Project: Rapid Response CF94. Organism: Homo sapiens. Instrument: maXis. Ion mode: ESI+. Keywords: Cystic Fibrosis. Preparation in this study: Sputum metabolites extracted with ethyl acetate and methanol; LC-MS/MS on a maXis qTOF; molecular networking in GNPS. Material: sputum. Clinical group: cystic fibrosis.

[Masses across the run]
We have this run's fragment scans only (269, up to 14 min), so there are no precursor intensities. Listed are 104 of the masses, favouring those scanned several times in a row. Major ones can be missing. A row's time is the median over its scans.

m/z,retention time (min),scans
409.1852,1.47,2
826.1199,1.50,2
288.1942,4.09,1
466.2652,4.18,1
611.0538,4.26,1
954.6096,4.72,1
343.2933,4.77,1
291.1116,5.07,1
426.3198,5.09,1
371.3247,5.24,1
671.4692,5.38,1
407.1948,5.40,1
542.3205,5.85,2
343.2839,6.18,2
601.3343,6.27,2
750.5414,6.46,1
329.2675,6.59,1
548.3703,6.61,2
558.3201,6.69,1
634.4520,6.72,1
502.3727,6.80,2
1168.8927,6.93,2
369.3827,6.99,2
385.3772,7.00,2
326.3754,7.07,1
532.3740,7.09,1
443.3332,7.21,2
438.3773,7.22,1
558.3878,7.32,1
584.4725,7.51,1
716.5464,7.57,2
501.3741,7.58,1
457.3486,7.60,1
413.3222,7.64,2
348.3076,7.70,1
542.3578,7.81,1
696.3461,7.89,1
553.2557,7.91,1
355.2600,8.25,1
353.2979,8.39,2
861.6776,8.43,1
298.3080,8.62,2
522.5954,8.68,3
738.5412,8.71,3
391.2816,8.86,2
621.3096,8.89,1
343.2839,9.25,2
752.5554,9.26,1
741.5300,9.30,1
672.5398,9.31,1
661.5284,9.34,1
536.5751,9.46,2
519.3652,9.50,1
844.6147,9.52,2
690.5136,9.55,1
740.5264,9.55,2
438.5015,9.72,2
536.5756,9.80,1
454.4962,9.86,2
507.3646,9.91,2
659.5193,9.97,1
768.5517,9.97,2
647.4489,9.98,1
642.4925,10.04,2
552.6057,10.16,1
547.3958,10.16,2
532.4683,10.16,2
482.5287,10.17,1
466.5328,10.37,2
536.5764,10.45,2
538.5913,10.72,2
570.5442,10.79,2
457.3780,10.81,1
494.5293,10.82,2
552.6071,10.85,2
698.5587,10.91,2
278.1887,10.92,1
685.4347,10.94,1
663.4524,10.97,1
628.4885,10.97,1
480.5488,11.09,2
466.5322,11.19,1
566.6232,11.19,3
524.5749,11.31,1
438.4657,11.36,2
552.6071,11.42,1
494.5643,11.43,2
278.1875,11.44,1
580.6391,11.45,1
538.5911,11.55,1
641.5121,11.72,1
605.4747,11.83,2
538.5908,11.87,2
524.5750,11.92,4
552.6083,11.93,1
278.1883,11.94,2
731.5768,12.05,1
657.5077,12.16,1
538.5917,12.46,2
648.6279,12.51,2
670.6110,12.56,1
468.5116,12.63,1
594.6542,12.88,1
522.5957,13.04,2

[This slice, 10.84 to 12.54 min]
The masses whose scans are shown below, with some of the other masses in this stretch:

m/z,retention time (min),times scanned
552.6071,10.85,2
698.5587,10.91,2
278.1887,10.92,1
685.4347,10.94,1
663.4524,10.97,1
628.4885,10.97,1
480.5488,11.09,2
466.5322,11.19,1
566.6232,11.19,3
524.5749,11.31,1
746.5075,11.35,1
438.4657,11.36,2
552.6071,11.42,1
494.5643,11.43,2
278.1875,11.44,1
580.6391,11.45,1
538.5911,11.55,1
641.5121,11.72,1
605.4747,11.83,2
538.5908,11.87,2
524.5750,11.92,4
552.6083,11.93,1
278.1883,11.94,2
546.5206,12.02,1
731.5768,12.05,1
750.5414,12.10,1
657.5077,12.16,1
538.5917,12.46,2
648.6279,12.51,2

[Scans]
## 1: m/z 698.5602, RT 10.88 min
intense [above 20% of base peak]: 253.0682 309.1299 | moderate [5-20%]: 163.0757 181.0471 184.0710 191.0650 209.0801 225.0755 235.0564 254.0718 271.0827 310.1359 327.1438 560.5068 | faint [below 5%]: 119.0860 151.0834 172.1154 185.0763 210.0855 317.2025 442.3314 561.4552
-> Best ion formula, uncertain: C40H76NO8+.

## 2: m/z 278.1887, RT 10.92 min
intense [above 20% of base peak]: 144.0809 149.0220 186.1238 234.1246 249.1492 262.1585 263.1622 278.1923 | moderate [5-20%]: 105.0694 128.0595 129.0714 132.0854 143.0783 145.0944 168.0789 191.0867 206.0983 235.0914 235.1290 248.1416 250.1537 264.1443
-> Best ion formula, uncertain: C20H24N+. Much of the strong signal is not assigned to this ion.

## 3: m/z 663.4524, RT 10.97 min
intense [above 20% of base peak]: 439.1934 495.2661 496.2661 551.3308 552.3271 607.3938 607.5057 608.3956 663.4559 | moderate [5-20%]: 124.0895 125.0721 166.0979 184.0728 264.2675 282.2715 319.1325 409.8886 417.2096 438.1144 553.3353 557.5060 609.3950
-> [M+H]+ of C42H63O4P; a weak lead is Tris(2,4-di-tert-butylphenyl)phosphate, CC(C)(C)c1ccc(OP(=O)(Oc2ccc(C(C)(C)C)cc2C(C)(C)C)Oc2ccc(C(C)(C)C)cc2C(C)(C)C)c(C(C)(C)C)c1 or something close to it.

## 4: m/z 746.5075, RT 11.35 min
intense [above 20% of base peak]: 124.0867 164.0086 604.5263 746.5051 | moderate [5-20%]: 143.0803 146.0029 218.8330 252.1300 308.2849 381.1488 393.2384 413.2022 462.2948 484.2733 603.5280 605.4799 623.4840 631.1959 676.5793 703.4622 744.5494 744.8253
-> Best ion formula, uncertain: C41H74NNaO7P+.

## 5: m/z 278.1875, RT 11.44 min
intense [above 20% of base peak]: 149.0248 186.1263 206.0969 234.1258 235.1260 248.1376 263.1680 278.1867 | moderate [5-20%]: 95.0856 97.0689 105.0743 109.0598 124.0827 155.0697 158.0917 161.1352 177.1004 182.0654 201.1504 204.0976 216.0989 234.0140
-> Best ion formula, uncertain: C20H24N+. This scan alone may not settle the call. Much of the strong signal is not assigned to this ion.

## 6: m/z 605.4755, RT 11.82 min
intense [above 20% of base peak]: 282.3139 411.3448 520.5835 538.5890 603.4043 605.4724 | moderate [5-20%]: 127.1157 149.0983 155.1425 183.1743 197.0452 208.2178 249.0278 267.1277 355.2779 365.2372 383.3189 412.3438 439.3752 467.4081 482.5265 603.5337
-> Best ion formula, uncertain: C35H66NaO6+. Much of the strong signal is not assigned to this ion.

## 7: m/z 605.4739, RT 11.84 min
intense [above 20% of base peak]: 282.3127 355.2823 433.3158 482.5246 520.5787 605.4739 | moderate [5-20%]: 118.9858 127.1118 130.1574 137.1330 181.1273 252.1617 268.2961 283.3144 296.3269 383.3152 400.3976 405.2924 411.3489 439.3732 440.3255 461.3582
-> Best ion formula, uncertain: C35H66NaO6+. Much of the strong signal is not assigned to this ion.

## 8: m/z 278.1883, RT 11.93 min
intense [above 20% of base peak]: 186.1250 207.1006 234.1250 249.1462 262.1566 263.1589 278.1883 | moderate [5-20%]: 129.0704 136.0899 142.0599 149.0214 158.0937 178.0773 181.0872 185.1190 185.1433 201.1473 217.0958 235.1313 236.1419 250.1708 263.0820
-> Best ion formula, uncertain: C20H24N+. Much of the strong signal is not assigned to this ion.

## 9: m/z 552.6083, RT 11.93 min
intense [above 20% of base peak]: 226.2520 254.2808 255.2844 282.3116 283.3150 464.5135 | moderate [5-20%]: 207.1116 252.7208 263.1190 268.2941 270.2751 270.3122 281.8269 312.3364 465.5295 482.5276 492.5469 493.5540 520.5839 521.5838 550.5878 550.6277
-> The ion is C37H78NO+. Much of the strong signal is not assigned to this ion.

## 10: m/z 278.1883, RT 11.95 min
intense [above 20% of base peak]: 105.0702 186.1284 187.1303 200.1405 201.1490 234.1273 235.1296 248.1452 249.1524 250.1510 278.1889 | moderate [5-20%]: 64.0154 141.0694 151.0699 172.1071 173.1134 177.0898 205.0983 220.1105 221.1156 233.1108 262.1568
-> The ion is C20H24N+. Much of the strong signal is not assigned to this ion.

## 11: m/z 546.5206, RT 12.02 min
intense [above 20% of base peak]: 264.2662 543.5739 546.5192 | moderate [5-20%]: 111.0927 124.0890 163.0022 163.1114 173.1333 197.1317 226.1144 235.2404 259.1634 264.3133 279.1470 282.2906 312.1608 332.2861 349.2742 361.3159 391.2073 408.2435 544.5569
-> The ion is C34H69NNaO2+. Another ion of the same compound would help confirm this.

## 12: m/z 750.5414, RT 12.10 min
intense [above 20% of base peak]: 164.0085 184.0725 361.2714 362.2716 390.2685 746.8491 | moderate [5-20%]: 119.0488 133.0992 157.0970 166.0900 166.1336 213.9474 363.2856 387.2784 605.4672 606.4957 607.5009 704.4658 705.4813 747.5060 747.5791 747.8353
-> Best ion formula, uncertain: C41H78NNaO7P+. (p = 0.58).
Assigned peaks: 119.0488 C8H7O+; 164.0085 C2H8NNaO4P+; 361.2714 C21H38NaO3+; 363.2856 C21H40NaO3+; 606.4957 C35H70NNaO3P+; 705.4813 C39H71NaO7P+ loss of C2H7N

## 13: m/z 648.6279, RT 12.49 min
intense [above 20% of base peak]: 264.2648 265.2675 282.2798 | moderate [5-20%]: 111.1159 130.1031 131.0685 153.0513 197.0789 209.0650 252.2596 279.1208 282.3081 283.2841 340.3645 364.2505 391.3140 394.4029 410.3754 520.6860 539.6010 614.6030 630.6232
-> The ion is C42H82NO3+. Much of the strong signal is not assigned to this ion.

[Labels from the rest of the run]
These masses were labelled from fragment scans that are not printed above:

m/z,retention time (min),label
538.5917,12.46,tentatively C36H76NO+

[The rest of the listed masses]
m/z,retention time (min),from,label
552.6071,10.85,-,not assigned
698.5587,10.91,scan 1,tentatively C40H76NO8+
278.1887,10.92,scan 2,tentatively C20H24N+ (the spectrum may be mixed)
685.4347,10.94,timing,"probably [M+Na]+ of the molecule that gives 663.4524 (tentatively Tris(2,4-di-tert-butylphenyl)phosphate or an isomer), usually a lab contaminant"
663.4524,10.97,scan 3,"tentatively Tris(2,4-di-tert-butylphenyl)phosphate or an isomer, C42H63O4P [M+H]+, usually a lab contaminant"
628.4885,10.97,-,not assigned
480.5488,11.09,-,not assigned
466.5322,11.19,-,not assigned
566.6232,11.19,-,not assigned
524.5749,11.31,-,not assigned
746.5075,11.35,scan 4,tentatively C41H74NNaO7P+
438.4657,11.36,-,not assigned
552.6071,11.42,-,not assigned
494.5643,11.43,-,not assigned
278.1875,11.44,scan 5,tentatively C20H24N+ (the spectrum may be mixed)
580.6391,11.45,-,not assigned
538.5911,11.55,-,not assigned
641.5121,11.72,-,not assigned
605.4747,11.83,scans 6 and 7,tentatively C35H66NaO6+ (the spectrum may be mixed)
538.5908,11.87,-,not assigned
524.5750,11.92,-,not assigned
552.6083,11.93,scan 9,probably C37H78NO+ (the spectrum may be mixed)
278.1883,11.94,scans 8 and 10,tentatively C20H24N+ (the spectrum may be mixed)
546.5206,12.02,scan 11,probably C34H69NNaO2+
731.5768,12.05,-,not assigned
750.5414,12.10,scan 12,tentatively C41H78NNaO7P+
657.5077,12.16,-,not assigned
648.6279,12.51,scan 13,probably C42H82NO3+ (the spectrum may be mixed)

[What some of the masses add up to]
- At 10.97 min, 2 masses probably come from one molecule, tentatively Tris(2,4-di-tert-butylphenyl)phosphate or an isomer (C42H63O4P), usually a lab contaminant: 663.4524 [M+H]+ and 685.4347 [M+Na]+.